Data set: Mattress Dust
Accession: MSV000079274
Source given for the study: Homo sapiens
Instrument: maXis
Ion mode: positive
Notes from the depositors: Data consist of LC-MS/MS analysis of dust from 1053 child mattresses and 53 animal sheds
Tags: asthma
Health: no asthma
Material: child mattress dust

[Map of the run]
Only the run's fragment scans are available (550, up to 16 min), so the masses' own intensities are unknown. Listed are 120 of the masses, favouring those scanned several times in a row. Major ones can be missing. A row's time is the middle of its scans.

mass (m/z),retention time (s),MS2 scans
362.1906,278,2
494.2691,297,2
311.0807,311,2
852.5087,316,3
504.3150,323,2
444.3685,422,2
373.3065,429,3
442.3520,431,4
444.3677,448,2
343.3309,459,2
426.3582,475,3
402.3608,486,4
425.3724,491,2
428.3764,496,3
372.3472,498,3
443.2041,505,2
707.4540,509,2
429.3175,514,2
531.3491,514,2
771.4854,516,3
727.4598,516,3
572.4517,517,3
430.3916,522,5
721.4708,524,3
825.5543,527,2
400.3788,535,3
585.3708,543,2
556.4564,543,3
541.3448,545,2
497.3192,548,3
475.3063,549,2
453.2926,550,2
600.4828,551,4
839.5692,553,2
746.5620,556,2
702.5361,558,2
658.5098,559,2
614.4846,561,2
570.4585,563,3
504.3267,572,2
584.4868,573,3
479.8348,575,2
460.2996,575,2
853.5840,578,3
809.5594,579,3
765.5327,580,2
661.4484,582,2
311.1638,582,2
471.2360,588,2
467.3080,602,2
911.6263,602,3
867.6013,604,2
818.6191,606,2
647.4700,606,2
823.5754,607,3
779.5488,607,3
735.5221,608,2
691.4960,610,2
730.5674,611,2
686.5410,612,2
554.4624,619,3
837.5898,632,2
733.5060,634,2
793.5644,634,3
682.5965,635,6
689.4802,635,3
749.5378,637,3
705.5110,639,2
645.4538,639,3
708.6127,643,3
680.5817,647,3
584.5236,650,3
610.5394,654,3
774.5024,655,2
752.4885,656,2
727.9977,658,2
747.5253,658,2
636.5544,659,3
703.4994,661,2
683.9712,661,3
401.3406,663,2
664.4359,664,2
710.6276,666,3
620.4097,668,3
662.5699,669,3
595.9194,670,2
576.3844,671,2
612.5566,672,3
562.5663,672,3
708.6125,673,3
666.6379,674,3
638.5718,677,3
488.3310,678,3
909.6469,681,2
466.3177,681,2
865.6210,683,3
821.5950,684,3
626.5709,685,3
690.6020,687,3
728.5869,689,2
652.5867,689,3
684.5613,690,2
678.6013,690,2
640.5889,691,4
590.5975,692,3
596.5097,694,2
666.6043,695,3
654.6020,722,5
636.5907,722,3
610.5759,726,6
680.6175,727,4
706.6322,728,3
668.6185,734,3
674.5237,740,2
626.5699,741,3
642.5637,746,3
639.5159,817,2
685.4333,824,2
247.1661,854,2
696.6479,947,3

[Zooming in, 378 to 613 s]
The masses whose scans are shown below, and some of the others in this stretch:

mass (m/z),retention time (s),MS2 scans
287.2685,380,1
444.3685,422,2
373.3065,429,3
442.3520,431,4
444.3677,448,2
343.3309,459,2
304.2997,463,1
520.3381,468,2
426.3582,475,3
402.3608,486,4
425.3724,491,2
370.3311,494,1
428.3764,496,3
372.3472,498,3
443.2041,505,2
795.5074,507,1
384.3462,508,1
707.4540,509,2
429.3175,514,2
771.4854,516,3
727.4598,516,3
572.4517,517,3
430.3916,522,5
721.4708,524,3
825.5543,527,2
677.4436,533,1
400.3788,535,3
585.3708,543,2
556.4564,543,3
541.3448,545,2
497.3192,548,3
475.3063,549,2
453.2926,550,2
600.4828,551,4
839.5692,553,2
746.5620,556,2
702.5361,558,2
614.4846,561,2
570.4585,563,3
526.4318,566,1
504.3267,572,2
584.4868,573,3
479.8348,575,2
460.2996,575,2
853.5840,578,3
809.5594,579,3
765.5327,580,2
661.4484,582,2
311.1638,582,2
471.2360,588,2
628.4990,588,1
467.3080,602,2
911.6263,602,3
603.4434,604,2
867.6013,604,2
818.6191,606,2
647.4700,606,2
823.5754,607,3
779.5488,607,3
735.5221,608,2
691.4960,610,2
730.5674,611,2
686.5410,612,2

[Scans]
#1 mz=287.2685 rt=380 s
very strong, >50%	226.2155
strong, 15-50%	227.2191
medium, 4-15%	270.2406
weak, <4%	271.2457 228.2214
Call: C16H35N2O2+; most likely C16H34N2O2 as [M+H]+. No structure assigned. Estimated probability 0.99.
Annotated peaks: 226.2155 C14H28NO+ | 270.2406 C16H32NO2+
Chance of each structure for C16H34N2O2 [M+H]+: N-[2-(2-hydroxyethylamino)ethyl]dodecanamide, CCCCCCCCCCCC(=O)NCCNCCO: 0.47 | N-(2-aminoethyl)-N-(2-hydroxyethyl)dodecanamide, CCCCCCCCCCCC(=O)N(CCN)CCO: 0.05 | other: 0.48

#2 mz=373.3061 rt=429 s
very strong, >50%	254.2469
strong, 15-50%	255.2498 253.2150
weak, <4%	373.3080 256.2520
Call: C20H41N2O4+; most likely C20H40N2O4 as [M+H]+. No structure assigned. Estimated probability 0.98. Likely class: Carboxylic acids and derivatives.
Annotated peaks: 253.2150 C16H29O2+ | 254.2469 C16H32NO+ | 373.3080 C20H41N2O4+ (precursor)
Chance of each structure for C20H40N2O4 [M+H]+: CCCCCCCCCCCCCC(=O)NCCN(CCO)CC(=O)O: 0.55 | other: 0.45

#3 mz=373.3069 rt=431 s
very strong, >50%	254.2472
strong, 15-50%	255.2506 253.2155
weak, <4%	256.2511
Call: C20H41N2O4+; most likely C20H40N2O4 as [M+H]+. No structure assigned. Estimated probability 0.97.
Annotated peaks: 253.2155 C16H29O2+ | 254.2472 C16H32NO+
Chance of each structure for C20H40N2O4 [M+H]+: CCCCCCCCCCCCCC(=O)NCCN(CCO)CC(=O)O: 0.55 | other: 0.45

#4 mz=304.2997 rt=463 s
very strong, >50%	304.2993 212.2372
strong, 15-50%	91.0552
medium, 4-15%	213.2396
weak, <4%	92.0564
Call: Benzododecinium, CCCCCCCCCCCC[N+](C)(C)Cc1ccccc1 or a close isomer (C21H38N, [M]+). Estimated probability 0.97. Likely class: Benzene and substituted derivatives.
Annotated peaks: 91.0552 C7H7+ | 212.2372 C14H30N+ | 304.2993 C21H38N+ (precursor)

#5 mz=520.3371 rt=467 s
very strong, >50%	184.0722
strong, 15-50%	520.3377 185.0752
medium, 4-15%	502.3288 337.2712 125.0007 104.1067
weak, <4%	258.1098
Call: LPC 18:2, C26H50NO7P, [M+H]+; lysophosphatidylcholine by its class-specific fragments. The chain is known only by its carbons and double bonds.
Annotated peaks: 104.1067 C5H14NO+ | 125.0007 C2H6O4P+ | 184.0722 C5H15NO4P+ | 337.2712 C21H37O3+ | 502.3288 C26H49NO6P+ | 520.3377 C26H51NO7P+ (precursor)

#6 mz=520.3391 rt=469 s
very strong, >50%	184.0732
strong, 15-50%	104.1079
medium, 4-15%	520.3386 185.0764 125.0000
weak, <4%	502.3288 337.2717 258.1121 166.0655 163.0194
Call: LPC 18:2, C26H50NO7P, [M+H]+; lysophosphatidylcholine by its class-specific fragments.
Annotated peaks: 104.1079 C5H14NO+ | 125.0000 C2H6O4P+ | 184.0732 C5H15NO4P+ | 520.3386 C26H51NO7P+ (precursor)

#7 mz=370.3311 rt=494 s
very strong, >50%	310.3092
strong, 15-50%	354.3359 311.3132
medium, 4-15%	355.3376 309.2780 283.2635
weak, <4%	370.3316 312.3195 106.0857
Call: C22H44NO3+; most likely C22H43NO3 as [M+H]+. No structure assigned. Estimated probability 0.93.
Annotated peaks: 283.2635 C18H35O2+ | 309.2780 C20H37O2+ | 310.3092 C20H40NO+ | 370.3316 C22H44NO3+ (precursor)

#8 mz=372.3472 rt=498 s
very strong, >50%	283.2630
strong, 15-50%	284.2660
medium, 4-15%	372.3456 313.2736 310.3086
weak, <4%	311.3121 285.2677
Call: Ion formula C22H46NO3+; adduct and structure open. Estimated probability 0.98.
Annotated peaks: 283.2630 C18H35O2+ | 310.3086 C20H40NO+ | 313.2736 C19H37O3+ | 372.3456 C22H46NO3+ (precursor)

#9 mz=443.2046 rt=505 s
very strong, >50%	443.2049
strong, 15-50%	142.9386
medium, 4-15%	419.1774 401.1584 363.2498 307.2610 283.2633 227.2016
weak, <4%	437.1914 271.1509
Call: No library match. Formula: undetermined. Mass differences fit C3H6 to 401.1584, SO3 to 363.2498.

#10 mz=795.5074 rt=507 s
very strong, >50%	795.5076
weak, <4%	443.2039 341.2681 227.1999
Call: Ion formula C38H76NaO15+; adduct and structure open. This ion alone may not settle the call. Estimated probability 0.91.
Annotated peaks: 227.1999 C14H27O2+ | 795.5076 C38H76NaO15+ (precursor)

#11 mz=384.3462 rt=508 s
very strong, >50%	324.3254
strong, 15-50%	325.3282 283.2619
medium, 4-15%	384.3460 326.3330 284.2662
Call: Ion formula C23H46NO3+; adduct and structure open. Estimated probability 0.96.
Annotated peaks: 283.2619 C18H35O2+ | 324.3254 C21H42NO+ | 384.3460 C23H46NO3+ (precursor)

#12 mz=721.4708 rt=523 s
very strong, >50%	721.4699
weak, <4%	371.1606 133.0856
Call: C35H70NaO13+; most likely C35H70O13 as [M+Na]+. No structure assigned. Estimated probability 0.87. Likely class: Fatty Acyls. This ion alone may not settle the call.
Annotated peaks: 133.0856 C6H13O3+ | 721.4699 C35H70NaO13+ (precursor)

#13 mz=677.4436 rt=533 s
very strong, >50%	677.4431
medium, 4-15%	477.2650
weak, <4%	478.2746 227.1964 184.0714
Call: Tentatively CCCCCCCCCCCC(=O)OCCOCCOCCOCCOCCOCCOCCOCCOCCOCCOC or a related isomer (C33H66O12, [M+Na]+). This ion alone may not settle the call. Estimated probability 0.56.
Annotated peaks: 477.2650 C21H42NaO10+ | 677.4431 C33H66NaO12+ (precursor)

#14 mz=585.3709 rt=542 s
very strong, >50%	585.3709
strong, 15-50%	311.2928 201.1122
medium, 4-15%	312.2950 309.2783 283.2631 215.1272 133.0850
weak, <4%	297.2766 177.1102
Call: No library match. Formula candidates: C28H58O10P+ 0.11.

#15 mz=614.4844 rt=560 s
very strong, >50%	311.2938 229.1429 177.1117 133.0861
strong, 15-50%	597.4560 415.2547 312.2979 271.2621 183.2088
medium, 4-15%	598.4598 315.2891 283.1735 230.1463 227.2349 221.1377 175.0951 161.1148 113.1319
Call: C31H68NO10+; most likely C31H64O10 as [M+NH4]+. No structure assigned. Estimated probability 0.97. Likely class: Organooxygen compounds.
Annotated peaks: 113.1319 C8H17+ | 133.0861 C6H13O3+ | 175.0951 C8H15O4+ | 177.1117 C8H17O4+ | 183.2088 C13H27+ | 221.1377 C10H21O5+ | 227.2349 C15H31O+ | 229.1429 C12H21O4+ | 271.2621 C17H35O2+ | 283.1735 C12H27O7+ | 311.2938 C20H39O2+ | 315.2891 C19H39O3+ | 415.2547 C18H39O10+ | 597.4560 C31H65O10+

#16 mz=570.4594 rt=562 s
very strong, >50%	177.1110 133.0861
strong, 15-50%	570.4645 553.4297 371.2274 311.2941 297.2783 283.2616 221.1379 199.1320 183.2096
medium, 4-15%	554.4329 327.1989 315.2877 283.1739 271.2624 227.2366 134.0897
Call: C29H64NO9+; most likely C29H60O9 as [M+NH4]+. No structure assigned. Estimated probability 0.95.
Annotated peaks: 133.0861 C6H13O3+ | 177.1110 C8H17O4+ | 183.2096 C13H27+ | 199.1320 C11H19O3+ | 221.1379 C10H21O5+ | 227.2366 C15H31O+ | 271.2624 C17H35O2+ | 283.1739 C12H27O7+ | 283.2616 C18H35O2+ | 297.2783 C19H37O2+ | 311.2941 C20H39O2+ | 327.1989 C14H31O8+ | 371.2274 C16H35O9+ | 553.4297 C29H61O9+
Chance of each structure for C29H60O9 [M+NH4]+: CCCCCCCCCCCCCOCCOCCOCCOCCOCCOCCOCCOCCO: 0.28 | CC(C)CCCCCCCCCCOCCOCCOCCOCCOCCOCCOCCOCCO: 0.10 | other: 0.62

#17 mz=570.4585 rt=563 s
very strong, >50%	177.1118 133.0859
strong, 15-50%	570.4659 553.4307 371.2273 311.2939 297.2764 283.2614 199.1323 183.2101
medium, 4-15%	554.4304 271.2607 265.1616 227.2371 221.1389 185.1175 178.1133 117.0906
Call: C29H64NO9+; most likely C29H60O9 as [M+NH4]+. No structure assigned. Estimated probability 0.96. Likely class: Organooxygen compounds.
Annotated peaks: 117.0906 C6H13O2+ | 133.0859 C6H13O3+ | 177.1118 C8H17O4+ | 183.2101 C13H27+ | 185.1175 C10H17O3+ | 199.1323 C11H19O3+ | 221.1389 C10H21O5+ | 227.2371 C15H31O+ | 271.2607 C17H35O2+ | 283.2614 C18H35O2+ | 297.2764 C19H37O2+ | 311.2939 C20H39O2+ | 371.2273 C16H35O9+ | 553.4307 C29H61O9+ | 554.4304 C28H60NO9+
Chance of each structure for C29H60O9 [M+NH4]+: CCCCCCCCCCCCCOCCOCCOCCOCCOCCOCCOCCOCCO: 0.28 | CC(C)CCCCCCCCCCOCCOCCOCCOCCOCCOCCOCCOCCO: 0.10 | other: 0.62

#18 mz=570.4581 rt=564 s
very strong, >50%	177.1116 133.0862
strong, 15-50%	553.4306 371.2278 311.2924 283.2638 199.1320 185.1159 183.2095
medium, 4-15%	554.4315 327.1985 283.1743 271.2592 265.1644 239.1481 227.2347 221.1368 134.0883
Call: C29H64NO9+; most likely C29H60O9 as [M+NH4]+. No structure assigned. Estimated probability 0.96.
Annotated peaks: 133.0862 C6H13O3+ | 177.1116 C8H17O4+ | 183.2095 C13H27+ | 185.1159 C10H17O3+ | 199.1320 C11H19O3+ | 221.1368 C10H21O5+ | 227.2347 C15H31O+ | 239.1481 C10H23O6+ | 265.1644 C12H25O6+ | 283.1743 C12H27O7+ | 283.2638 C18H35O2+ | 311.2924 C20H39O2+ | 327.1985 C14H31O8+ | 371.2278 C16H35O9+ | 553.4306 C29H61O9+
Chance of each structure for C29H60O9 [M+NH4]+: CCCCCCCCCCCCCOCCOCCOCCOCCOCCOCCOCCOCCO: 0.28 | CC(C)CCCCCCCCCCOCCOCCOCCOCCOCCOCCOCCOCCO: 0.10 | other: 0.62

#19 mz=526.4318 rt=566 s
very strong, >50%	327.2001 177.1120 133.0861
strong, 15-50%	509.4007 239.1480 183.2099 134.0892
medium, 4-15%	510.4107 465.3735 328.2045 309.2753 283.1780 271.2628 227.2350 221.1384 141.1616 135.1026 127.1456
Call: C27H60NO8+; most likely C27H56O8 as [M+NH4]+. No structure assigned. Estimated probability 0.94. Likely class: Organooxygen compounds.
Annotated peaks: 135.1026 C6H15O3+ | 183.2099 C13H27+ | 227.2350 C15H31O+ | 239.1480 C10H23O6+ | 271.2628 C17H35O2+ | 327.2001 C14H31O8+ | 465.3735 C25H53O7+ | 509.4007 C27H57O8+
Chance of each structure for C27H56O8 [M+NH4]+: CCCCCCCCCCCCCOCCOCCOCCOCCOCCOCCOCCO: 0.17 | CCCCCCCCCCCC(C)OCCOCCOCCOCCOCCOCCOCCO (in silico): 0.09 | other: 0.74

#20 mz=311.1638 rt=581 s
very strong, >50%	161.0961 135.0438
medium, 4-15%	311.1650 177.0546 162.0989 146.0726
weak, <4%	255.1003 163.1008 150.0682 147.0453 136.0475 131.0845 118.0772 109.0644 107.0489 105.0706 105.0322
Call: Putatively Avobenzone (C20H22O3, [M+H]+): COc1ccc(C(=O)CC(=O)c2ccc(C(C)(C)C)cc2)cc1 Isomers are not excluded.
Annotated peaks: 105.0322 C7H5O+ benzoyl | 107.0489 C7H7O+ from *c1ccc(OC)cc1 | 135.0438 C8H7O2+ methylenedioxybenzyl or methoxybenzoyl | 161.0961 C11H13O+ from *C(=O)c1ccc(C(C)(C)C)cc1 | 177.0546 C10H9O3+ from *C(=O)CC(=O)c1ccc(OC)cc1 | 311.1650 C20H23O3+ (precursor)

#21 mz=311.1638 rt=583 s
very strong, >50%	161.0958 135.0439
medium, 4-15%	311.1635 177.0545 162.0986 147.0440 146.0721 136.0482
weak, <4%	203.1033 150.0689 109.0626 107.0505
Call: C20H22O3, seen as [M+H]+. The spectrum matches Avobenzone, COc1ccc(C(=O)CC(=O)c2ccc(C(C)(C)C)cc2)cc1 (MSI level 2). Belongs to Linear 1,3-diarylpropanoids.
Annotated peaks: 107.0505 C7H7O+ from *c1ccc(OC)cc1 | 135.0439 C8H7O2+ methylenedioxybenzyl or methoxybenzoyl | 161.0958 C11H13O+ from *C(=O)c1ccc(C(C)(C)C)cc1 | 177.0545 C10H9O3+ from *C(=O)CC(=O)c1ccc(OC)cc1 | 311.1635 C20H23O3+ (precursor)

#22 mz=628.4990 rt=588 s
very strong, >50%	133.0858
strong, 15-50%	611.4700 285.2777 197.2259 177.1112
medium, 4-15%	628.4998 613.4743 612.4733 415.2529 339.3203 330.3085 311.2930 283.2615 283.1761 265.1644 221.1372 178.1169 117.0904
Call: C32H70NO10+; most likely C32H66O10 as [M+NH4]+. No structure assigned. Estimated probability 0.98.
Annotated peaks: 117.0904 C6H13O2+ | 133.0858 C6H13O3+ | 177.1112 C8H17O4+ | 197.2259 C14H29+ | 221.1372 C10H21O5+ | 265.1644 C12H25O6+ | 283.1761 C12H27O7+ | 283.2615 C18H35O2+ | 285.2777 C18H37O2+ | 311.2930 C20H39O2+ | 415.2529 C18H39O10+ | 611.4700 C32H67O10+ | 628.4998 C32H70NO10+ (precursor)
Chance of each structure for C32H66O10 [M+NH4]+: CCCCCCCCCCCCCCOCCOCCOCCOCCOCCOCCOCCOCCOCCO: 0.49 | other: 0.51

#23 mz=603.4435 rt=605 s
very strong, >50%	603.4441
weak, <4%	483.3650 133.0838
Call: C31H64NaO9+; most likely C31H64O9 as [M+Na]+. No structure assigned. A better scan would help confirm this. Estimated probability 0.73.
Chance of each structure for C31H64O9 [M+Na]+: CCCCCCCCCCCCCCCOCCOCCOCCOCCOCCOCCOCCOCCO: 0.20 | CCCCCCCCCCCCCOCCOCCOCCOCCOCCOCCOCCOCCOCC: 0.12 | CCCCCCCCCCCCOCC(C)OCC(C)OCC(C)OCCOCCOCCOCCOCCO: 0.03 | other: 0.65

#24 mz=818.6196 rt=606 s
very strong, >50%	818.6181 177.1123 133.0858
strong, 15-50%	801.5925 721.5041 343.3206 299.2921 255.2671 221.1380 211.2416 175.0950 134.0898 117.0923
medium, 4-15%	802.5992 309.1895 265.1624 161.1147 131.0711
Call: Tentatively CCCCCCCCCCCCCCCOCCOCCOCCOCCOCCOCCOCCOCCOCCOCCOCCOCCOCCO or a related isomer (C41H84O14, [M+NH4]+). Estimated probability 0.51. Likely class: Organooxygen compounds.
Annotated peaks: 117.0923 C6H13O2+ | 131.0711 C6H11O3+ | 133.0858 C6H13O3+ | 175.0950 C8H15O4+ | 177.1123 C8H17O4+ | 211.2416 C15H31+ | 221.1380 C10H21O5+ | 255.2671 C17H35O+ | 265.1624 C12H25O6+ | 299.2921 C19H39O2+ | 309.1895 C14H29O7+ | 343.3206 C21H43O3+ | 801.5925 C41H85O14+ | 818.6181 C41H88NO14+ (precursor)
Chance of each structure for C41H84O14 [M+NH4]+: CCCCCCCCCCCCCCCOCCOCCOCCOCCOCCOCCOCCOCCOCCOCCOCCOCCOCCO: 0.38 | other: 0.62

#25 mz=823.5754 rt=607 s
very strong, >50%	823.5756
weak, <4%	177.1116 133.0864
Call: Comes out with scan 24, and together they fit one molecule, C41H84O14, as [M+NH4]+ there and [M+Na]+ here. That would make the ion C41H84NaO14+.
Annotated peaks: 133.0864 C6H13O3+ | 177.1116 C8H17O4+ | 823.5756 C41H84NaO14+ (precursor)
Chance of each structure for C41H84O14 [M+Na]+: CCCCCCCCCCCCCCCOCCOCCOCCOCCOCCOCCOCCOCCOCCOCCOCCOCCOCCO: 0.42 | other: 0.58

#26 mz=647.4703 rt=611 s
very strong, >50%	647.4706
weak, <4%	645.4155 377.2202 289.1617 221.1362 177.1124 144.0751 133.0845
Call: Ion formula probably C33H68NaO10+. A better scan would help confirm this.

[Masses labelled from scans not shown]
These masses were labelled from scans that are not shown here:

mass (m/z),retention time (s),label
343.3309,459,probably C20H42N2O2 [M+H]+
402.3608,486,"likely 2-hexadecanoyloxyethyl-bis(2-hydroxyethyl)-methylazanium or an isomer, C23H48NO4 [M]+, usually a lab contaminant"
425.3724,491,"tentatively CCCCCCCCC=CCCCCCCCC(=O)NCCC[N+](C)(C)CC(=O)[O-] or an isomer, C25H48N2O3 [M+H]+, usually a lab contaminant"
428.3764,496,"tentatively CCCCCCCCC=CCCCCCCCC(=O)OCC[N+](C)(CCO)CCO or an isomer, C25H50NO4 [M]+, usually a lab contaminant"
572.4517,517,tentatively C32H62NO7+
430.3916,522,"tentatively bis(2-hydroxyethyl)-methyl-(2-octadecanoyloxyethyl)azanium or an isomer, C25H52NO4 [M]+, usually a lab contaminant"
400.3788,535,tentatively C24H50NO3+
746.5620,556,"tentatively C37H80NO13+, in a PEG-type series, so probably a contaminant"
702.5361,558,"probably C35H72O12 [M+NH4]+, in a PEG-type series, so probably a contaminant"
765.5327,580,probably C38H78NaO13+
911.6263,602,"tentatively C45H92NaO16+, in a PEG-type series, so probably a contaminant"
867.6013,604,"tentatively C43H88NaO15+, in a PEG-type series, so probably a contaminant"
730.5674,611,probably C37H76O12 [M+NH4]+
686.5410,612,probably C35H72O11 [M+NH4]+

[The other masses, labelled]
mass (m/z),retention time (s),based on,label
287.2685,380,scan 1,probably C16H34N2O2 [M+H]+
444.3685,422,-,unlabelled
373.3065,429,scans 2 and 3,probably C20H40N2O4 [M+H]+
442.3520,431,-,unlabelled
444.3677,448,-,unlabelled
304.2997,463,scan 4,"Benzododecinium or an isomer, C21H38N [M]+, usually a lab contaminant"
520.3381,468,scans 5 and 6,"LPC 18:2, C26H50NO7P [M+H]+"
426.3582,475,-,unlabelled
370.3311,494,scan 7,probably C22H43NO3 [M+H]+
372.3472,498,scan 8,C22H46NO3+
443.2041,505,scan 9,unlabelled
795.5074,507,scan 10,"probably C38H76NaO15+, in a PEG-type series, so probably a contaminant"
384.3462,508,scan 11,C23H46NO3+
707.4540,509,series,"likely a PEG-type polymer or detergent, in a series 44.026 Da apart in neutral mass"
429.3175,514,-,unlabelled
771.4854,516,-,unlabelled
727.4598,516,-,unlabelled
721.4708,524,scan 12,"probably C35H70O13 [M+Na]+, in a PEG-type series, so probably a contaminant"
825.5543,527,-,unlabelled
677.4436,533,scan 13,"tentatively CCCCCCCCCCCC(=O)OCCOCCOCCOCCOCCOCCOCCOCCOCCOCCOC or an isomer, C33H66O12 [M+Na]+, usually a lab contaminant"
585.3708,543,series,"likely a PEG-type polymer or detergent, in a series 44.026 Da apart in neutral mass"
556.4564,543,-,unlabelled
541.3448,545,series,"likely a PEG-type polymer or detergent, in a series 44.026 Da apart in neutral mass"
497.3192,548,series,"likely a PEG-type polymer or detergent, in a series 44.026 Da apart in neutral mass"
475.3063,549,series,"likely a PEG-type polymer or detergent, in a series 44.026 Da apart in neutral mass"
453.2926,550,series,"likely a PEG-type polymer or detergent, in a series 44.026 Da apart in neutral mass"
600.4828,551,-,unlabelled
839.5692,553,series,"likely a PEG-type polymer or detergent, in a series 44.026 Da apart in neutral mass"
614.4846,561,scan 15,"probably C31H64O10 [M+NH4]+, in a PEG-type series, so probably a contaminant"
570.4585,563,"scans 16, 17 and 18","probably C29H60O9 [M+NH4]+, in a PEG-type series, so probably a contaminant"
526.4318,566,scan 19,"probably C27H56O8 [M+NH4]+, in a PEG-type series, so probably a contaminant"
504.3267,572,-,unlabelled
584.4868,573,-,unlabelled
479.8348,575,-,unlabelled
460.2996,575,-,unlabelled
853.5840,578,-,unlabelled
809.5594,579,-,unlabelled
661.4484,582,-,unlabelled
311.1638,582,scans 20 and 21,"putatively Avobenzone, C20H22O3 [M+H]+"
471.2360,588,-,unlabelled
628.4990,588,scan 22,probably C32H66O10 [M+NH4]+
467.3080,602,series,"likely a PEG-type polymer or detergent, in a series 44.026 Da apart in neutral mass"
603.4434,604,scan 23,"probably C31H64O9 [M+Na]+, in a PEG-type series, so probably a contaminant"
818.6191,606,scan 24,"tentatively CCCCCCCCCCCCCCCOCCOCCOCCOCCOCCOCCOCCOCCOCCOCCOCCOCCOCCO or an isomer, C41H84O14 [M+NH4]+, usually a lab contaminant"
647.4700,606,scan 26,"tentatively C33H68NaO10+, in a PEG-type series, so probably a contaminant"
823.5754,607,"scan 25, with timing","probably [M+Na]+ of the molecule that gives 818.6191 (C41H84O14), usually a lab contaminant"
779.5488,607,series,"likely a PEG-type polymer or detergent, in a series 44.026 Da apart in neutral mass"
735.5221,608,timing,probably [M+Na]+ of the molecule that gives 730.5674 (C37H76O12)
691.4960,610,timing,probably [M+Na]+ of the molecule that gives 686.5410 (C35H72O11)

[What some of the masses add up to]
- At 606 s, 2 masses probably come from one molecule, tentatively CCCCCCCCCCCCCCCOCCOCCOCCOCCOCCOCCOCCOCCOCCOCCOCCOCCOCCO or an isomer (C41H84O14), usually a lab contaminant: 818.6191 [M+NH4]+ and 823.5754 [M+Na]+.
- At 611 s, 2 masses probably come from one molecule, C37H76O12: 730.5674 [M+NH4]+ and 735.5221 [M+Na]+.
- At 612 s, 2 masses probably come from one molecule, C35H72O11: 686.5410 [M+NH4]+ and 691.4960 [M+Na]+.